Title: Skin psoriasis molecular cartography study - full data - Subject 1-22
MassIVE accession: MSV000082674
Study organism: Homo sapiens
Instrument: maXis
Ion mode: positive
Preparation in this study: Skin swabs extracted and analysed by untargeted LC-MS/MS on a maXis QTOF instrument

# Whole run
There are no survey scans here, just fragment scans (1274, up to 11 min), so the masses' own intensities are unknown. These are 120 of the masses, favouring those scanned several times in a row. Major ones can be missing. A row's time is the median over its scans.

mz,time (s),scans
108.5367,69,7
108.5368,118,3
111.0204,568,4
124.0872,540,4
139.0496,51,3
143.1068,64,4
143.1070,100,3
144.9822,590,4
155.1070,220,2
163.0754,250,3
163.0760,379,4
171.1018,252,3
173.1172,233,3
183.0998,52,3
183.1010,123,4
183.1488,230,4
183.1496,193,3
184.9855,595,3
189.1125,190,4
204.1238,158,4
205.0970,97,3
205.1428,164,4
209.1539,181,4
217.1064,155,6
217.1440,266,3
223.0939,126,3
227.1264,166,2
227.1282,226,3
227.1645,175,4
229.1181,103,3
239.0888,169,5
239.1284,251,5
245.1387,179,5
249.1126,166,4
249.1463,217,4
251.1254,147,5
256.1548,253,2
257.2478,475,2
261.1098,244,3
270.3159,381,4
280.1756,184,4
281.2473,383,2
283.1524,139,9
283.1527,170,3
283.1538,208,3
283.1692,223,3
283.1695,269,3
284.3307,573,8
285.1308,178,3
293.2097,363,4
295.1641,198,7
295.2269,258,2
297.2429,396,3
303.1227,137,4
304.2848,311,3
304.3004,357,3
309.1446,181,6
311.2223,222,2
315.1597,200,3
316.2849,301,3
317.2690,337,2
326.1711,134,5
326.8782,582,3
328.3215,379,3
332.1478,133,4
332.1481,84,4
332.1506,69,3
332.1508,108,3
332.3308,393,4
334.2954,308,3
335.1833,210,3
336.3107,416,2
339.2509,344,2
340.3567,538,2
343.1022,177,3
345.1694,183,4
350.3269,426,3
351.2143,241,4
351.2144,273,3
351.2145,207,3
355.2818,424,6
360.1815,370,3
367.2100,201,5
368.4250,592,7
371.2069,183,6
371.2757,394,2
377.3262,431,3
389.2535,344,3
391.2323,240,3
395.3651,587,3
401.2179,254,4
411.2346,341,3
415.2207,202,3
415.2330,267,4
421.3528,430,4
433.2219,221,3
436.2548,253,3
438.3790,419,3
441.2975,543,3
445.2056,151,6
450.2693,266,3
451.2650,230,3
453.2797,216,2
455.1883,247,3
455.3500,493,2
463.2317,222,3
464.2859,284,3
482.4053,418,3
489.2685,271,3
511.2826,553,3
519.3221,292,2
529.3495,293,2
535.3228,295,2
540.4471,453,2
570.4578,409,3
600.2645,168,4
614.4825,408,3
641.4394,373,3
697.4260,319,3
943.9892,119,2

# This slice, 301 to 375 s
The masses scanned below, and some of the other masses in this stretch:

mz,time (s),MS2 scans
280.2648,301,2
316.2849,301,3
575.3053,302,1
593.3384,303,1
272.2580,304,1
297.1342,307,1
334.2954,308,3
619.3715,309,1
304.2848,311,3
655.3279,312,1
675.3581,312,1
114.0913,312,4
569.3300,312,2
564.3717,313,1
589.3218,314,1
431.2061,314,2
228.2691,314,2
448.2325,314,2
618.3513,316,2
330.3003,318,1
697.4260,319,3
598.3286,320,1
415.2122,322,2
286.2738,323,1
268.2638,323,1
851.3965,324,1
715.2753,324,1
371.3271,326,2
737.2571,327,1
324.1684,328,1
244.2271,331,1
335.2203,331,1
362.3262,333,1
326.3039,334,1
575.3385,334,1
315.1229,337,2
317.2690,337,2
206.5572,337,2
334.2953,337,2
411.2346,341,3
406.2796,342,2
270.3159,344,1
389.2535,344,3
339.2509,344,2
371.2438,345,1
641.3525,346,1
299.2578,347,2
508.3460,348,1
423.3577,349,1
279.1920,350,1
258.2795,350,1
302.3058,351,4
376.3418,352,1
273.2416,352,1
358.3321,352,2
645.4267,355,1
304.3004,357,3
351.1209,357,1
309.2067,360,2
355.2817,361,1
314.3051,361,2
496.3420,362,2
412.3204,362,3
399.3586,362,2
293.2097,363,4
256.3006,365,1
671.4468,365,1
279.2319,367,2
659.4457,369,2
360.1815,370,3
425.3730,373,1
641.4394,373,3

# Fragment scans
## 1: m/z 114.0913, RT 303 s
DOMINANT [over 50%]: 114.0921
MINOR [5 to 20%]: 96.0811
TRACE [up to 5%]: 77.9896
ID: C6H12NO+; most likely C6H11NO as [M+H]+. No structure assigned. This scan alone may not settle the call. (p = 0.76).
Peaks: 96.0811 C6H10N+ (loss of H2O); 114.0921 precursor
Ranked candidates for C6H11NO [M+H]+: Caprolactam, OC1=NCCCCC1 0.21; none of these 0.79

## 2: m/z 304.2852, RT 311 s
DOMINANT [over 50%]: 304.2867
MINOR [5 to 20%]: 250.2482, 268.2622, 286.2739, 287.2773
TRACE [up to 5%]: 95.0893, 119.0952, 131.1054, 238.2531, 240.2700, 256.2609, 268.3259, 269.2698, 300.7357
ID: Best ion formula, uncertain: C17H38NO3+. (p = 0.81).
Peaks: 131.1054 C7H15O2+ (loss of C10H23NO); 238.2531 C16H32N+; 240.2700 C16H34N+ (loss of CH2O2 + H2O); 268.2622 C17H34NO+ (loss of 2 H2O); 286.2739 C17H36NO2+ (loss of H2O); 304.2867 precursor

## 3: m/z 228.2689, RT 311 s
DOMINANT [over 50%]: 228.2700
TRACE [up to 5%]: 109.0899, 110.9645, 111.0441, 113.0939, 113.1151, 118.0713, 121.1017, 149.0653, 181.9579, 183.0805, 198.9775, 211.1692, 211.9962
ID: Best ion formula, uncertain: C15H34N+. This scan alone may not settle the call.

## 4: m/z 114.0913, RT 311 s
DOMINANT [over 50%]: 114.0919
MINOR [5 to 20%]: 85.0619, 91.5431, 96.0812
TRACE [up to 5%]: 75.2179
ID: Best ion formula, uncertain: C6H12NO+. This scan alone may not settle the call.

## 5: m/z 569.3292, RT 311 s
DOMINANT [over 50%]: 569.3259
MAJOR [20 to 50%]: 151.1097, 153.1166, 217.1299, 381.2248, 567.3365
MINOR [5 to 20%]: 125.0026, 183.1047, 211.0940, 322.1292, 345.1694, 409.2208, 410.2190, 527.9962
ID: Best ion formula, uncertain: C28H50NaO10+. This ion alone may not settle the call. Some main peaks are unassigned, so the spectrum may be mixed.

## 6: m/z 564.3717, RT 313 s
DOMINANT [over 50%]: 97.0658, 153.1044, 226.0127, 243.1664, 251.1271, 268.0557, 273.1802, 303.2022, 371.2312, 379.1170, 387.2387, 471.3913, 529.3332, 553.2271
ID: Best ion formula, uncertain: C28H54NO10+. This scan alone may not settle the call.

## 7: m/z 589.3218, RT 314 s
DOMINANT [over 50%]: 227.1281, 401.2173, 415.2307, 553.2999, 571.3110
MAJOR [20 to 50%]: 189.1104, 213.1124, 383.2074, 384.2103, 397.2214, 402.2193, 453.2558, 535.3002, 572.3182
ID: Best ion formula, uncertain: C29H49O12+.
Peaks: 213.1124 C11H17O4+; 227.1281 C12H19O4+; 383.2074 C20H31O7+; 397.2214 C21H33O7+ (loss of C8H16O5); 401.2173 C20H33O8+ (loss of C9H16O4); 415.2307 C21H35O8+ (loss of C8H14O4); 553.2999 C29H45O10+ (loss of 2 H2O); 571.3110 C29H47O11+ (loss of H2O); 572.3182 C29H48O11+•

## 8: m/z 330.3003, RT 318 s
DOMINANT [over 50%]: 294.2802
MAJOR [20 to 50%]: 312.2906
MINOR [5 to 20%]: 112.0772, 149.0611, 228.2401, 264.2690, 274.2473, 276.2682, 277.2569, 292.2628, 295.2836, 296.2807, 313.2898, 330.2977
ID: The ion is C19H40NO3+. This scan alone may not settle the call. (p = 0.92).
Peaks: 264.2690 C18H34N+; 276.2682 C19H34N+ (loss of 3 H2O); 294.2802 C19H36NO+ (loss of 2 H2O); 312.2906 C19H38NO2+ (loss of H2O); 330.2977 precursor

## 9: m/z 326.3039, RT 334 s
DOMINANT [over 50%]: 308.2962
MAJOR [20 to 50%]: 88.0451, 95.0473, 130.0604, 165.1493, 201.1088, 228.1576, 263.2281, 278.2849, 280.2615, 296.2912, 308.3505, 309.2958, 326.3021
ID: The ion is C20H40NO2+. Some main peaks are unassigned, so the spectrum may be mixed.

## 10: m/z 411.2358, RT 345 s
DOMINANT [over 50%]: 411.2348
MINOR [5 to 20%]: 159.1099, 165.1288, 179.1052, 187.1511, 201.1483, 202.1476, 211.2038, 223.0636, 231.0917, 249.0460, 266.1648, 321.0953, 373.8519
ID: The ion is C20H36NaO7+. This ion alone may not settle the call.

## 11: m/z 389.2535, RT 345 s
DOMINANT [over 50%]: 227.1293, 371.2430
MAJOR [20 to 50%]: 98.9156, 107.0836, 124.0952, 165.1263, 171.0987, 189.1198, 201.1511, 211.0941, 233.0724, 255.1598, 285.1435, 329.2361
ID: Best ion formula, uncertain: C20H37O7+. Some main peaks are unassigned, so the spectrum may be mixed.

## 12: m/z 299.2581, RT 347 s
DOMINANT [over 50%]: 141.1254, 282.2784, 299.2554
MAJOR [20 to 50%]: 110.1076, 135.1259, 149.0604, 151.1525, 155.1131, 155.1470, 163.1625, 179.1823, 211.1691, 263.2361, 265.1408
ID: The ion is C18H35O3+. Some main peaks are unassigned, so the spectrum may be mixed.

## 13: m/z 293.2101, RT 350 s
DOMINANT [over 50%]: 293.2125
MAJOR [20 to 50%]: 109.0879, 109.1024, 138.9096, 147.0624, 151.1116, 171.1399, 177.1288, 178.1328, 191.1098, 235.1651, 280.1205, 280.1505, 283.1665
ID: Best ion formula, uncertain: C18H29O3+. This scan alone may not settle the call. Some main peaks are unassigned, so the spectrum may be mixed.

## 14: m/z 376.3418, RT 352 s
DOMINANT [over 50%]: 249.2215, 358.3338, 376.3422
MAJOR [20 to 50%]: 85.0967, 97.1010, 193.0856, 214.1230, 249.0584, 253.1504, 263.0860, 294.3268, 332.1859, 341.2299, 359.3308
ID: Best ion formula, uncertain: C21H46NO4+. Some main peaks are unassigned, so the spectrum may be mixed.

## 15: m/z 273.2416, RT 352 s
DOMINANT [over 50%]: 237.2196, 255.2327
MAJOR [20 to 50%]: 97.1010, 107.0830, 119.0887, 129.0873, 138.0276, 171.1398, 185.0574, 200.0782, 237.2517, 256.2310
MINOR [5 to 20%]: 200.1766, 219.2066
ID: Best ion formula, uncertain: C16H33O3+. Some main peaks are unassigned, so the spectrum may be mixed.

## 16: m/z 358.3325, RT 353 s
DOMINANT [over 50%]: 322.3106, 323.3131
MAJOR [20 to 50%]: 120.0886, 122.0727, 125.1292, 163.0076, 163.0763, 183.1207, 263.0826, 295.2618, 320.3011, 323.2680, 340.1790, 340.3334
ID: Best ion formula, uncertain: C21H44NO3+. Some main peaks are unassigned, so the spectrum may be mixed.

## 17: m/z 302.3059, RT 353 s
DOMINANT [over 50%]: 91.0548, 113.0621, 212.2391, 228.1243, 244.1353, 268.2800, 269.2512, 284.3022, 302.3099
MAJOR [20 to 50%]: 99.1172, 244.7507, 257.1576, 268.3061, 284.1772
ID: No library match. Formula: undetermined. Low-mass fragments fit 99.1172 C7H15+, 91.0548 C7H7+. Often a marker: 91.0548 (benzyl or tropylium); isomers are possible.

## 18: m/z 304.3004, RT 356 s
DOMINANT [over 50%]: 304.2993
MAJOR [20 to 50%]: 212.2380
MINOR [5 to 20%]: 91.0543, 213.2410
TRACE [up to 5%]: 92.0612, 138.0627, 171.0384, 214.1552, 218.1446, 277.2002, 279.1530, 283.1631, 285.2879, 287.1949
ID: The ion is C21H38N+. (p = 0.97). Class: Benzene and substituted derivatives. This scan alone may not settle the call.
Peaks: 91.0543 C7H7+; 212.2380 C14H30N+ (loss of C7H8); 304.2993 precursor

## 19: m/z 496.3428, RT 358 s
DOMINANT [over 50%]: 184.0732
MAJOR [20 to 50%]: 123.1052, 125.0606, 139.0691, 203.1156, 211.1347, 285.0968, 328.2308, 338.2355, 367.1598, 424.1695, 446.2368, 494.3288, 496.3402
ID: Best ion formula, uncertain: C24H51NO7P+. This scan alone may not settle the call.

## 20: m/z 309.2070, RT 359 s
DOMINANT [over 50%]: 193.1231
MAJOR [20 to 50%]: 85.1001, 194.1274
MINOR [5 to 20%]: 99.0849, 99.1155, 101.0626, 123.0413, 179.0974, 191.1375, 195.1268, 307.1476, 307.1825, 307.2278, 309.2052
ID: The ion is C18H29O4+. This scan alone may not settle the call. (p = 0.93).
Peaks: 85.1001 C6H13+; 99.1155 C7H15+; 193.1231 C12H17O2+ (loss of C6H12O2); 309.2052 precursor
Ranked candidates for C18H28O4 [M+H]+: C=CCC1OC2OC3(C)CCC4C(C)CCC(C1C)C24OO3 0.11; none of these 0.89

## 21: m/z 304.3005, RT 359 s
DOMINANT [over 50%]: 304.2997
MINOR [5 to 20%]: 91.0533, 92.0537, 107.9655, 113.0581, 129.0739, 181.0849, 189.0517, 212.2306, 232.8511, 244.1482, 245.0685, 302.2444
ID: The ion is C21H38N+. This scan alone may not settle the call.

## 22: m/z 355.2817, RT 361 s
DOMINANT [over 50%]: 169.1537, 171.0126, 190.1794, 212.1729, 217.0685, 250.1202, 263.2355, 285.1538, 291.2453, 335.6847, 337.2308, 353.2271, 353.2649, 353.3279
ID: Best ion formula, uncertain: C21H39O4+. This scan alone may not settle the call. Some main peaks are unassigned, so the spectrum may be mixed.

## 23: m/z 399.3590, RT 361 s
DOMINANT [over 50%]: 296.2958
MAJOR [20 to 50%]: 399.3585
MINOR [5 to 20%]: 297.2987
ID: Likely pendecamaine, CCCCCCCCCCCCCCCC(=O)NCCC[N+](C)(C)CC(=O)[O-] or a close isomer (C23H46N2O3, [M+H]+). This scan alone may not settle the call. (p = 0.75).
Peaks: 296.2958 C19H38NO+ (loss of C4H9NO2); 399.3585 precursor

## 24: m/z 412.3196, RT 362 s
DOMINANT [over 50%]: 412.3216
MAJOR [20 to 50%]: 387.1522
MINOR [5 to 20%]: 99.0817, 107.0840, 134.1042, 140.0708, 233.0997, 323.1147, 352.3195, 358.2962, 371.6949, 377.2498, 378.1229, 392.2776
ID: Best ion formula, uncertain: C27H42NO2+.

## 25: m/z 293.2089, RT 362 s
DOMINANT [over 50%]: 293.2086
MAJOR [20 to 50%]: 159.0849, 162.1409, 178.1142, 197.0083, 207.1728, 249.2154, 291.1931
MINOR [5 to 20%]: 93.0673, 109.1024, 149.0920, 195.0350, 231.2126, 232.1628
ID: Best ion formula, uncertain: C18H29O3+. This scan alone may not settle the call.

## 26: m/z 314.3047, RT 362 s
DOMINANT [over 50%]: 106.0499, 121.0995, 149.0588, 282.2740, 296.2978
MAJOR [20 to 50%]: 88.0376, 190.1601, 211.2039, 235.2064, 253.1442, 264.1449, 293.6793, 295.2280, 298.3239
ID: Best ion formula, uncertain: C19H40NO2+. Some main peaks are unassigned, so the spectrum may be mixed.

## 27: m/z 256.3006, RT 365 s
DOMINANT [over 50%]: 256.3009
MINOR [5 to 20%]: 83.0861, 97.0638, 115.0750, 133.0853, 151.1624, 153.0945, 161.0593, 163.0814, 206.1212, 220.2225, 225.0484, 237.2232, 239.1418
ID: Best ion formula, uncertain: C17H38N+. This scan alone may not settle the call.

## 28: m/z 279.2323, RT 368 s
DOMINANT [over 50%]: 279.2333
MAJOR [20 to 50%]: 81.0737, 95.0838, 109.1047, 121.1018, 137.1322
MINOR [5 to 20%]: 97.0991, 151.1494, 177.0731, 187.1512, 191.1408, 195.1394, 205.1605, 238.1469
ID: Best ion formula, uncertain: C18H31O2+. This scan alone may not settle the call. Some main peaks are unassigned, so the spectrum may be mixed.

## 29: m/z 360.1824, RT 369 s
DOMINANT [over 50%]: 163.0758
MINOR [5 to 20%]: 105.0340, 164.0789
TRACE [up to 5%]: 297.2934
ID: Best ion formula, uncertain: C20H26NO5+. This scan alone may not settle the call. (p = 0.89).
Peaks: 105.0340 C7H5O+; 163.0758 C10H11O2+ (loss of C10H15NO3)

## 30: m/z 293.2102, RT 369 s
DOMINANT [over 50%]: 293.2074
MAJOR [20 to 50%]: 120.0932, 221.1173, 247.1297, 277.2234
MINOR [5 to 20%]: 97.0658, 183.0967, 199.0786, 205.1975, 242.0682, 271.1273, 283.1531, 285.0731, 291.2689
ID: Best ion formula, uncertain: C16H30NaO3+. This ion alone may not settle the call. Some main peaks are unassigned, so the spectrum may be mixed.

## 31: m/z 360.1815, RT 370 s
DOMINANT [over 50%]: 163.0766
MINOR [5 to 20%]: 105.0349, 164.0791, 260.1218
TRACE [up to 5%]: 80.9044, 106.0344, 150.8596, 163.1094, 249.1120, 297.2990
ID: The ion is C20H26NO5+. This scan alone may not settle the call.

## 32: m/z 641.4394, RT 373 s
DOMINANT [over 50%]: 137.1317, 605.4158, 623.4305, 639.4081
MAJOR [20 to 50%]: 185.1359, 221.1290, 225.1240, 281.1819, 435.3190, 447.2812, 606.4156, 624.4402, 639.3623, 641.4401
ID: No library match. Formula: undetermined. Losses from the precursor: H2O to 623.4305, 2 H2O to 605.4158.

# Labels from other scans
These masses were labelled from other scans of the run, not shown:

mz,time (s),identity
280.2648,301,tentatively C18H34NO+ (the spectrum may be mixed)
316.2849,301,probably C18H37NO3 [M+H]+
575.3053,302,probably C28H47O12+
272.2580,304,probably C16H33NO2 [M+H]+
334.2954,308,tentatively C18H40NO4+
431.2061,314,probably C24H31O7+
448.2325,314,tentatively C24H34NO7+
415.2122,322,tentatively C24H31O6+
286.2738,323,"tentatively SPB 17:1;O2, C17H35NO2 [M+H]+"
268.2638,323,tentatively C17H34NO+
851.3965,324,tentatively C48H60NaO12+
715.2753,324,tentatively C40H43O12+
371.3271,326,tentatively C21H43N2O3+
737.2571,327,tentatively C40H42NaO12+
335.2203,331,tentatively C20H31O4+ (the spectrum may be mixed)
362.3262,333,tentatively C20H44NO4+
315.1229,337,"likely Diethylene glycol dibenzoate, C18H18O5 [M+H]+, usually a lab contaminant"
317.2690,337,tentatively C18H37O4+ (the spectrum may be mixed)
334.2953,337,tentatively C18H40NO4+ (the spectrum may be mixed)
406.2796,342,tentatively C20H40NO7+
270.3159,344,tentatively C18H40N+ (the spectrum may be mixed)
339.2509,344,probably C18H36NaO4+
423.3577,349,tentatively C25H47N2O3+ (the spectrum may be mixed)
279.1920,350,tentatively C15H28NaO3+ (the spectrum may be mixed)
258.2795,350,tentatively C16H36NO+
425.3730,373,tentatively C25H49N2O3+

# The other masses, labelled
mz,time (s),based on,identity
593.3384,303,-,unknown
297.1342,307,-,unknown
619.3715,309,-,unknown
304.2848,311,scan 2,tentatively C17H38NO3+
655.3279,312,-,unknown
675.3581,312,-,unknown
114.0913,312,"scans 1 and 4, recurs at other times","probably C6H11NO [M+H]+ (perhaps background, or a peak's tail)"
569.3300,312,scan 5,tentatively C28H50NaO10+ (the spectrum may be mixed)
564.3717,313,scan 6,tentatively C28H54NO10+
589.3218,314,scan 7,tentatively C29H49O12+
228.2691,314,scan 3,tentatively C15H34N+
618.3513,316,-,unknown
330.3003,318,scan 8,probably C19H40NO3+
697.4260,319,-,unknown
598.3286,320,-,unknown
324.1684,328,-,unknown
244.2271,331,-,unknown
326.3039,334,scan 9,probably C20H40NO2+ (the spectrum may be mixed)
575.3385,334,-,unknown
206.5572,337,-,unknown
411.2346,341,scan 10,probably C20H36NaO7+
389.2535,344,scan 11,tentatively C20H37O7+ (the spectrum may be mixed)
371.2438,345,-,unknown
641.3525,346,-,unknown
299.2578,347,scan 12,probably C18H35O3+ (the spectrum may be mixed)
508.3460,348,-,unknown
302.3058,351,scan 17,unknown
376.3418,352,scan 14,tentatively C21H46NO4+ (the spectrum may be mixed)
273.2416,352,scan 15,tentatively C16H33O3+ (the spectrum may be mixed)
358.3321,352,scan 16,tentatively C21H44NO3+ (the spectrum may be mixed)
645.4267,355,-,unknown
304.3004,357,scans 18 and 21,probably C21H38N+
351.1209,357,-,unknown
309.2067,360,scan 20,probably C18H29O4+
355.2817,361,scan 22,tentatively C21H39O4+ (the spectrum may be mixed)
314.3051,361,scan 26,tentatively C19H40NO2+ (the spectrum may be mixed)
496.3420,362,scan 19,tentatively C24H51NO7P+
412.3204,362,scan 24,tentatively C27H42NO2+
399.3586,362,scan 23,"likely pendecamaine or an isomer, C23H46N2O3 [M+H]+, usually a lab contaminant"
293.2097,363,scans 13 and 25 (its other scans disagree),tentatively C18H29O3+ (the spectrum may be mixed)
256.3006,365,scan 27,tentatively C17H38N+
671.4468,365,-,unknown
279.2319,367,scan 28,tentatively C18H31O2+ (the spectrum may be mixed)
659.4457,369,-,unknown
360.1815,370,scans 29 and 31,tentatively C20H26NO5+
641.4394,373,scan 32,unknown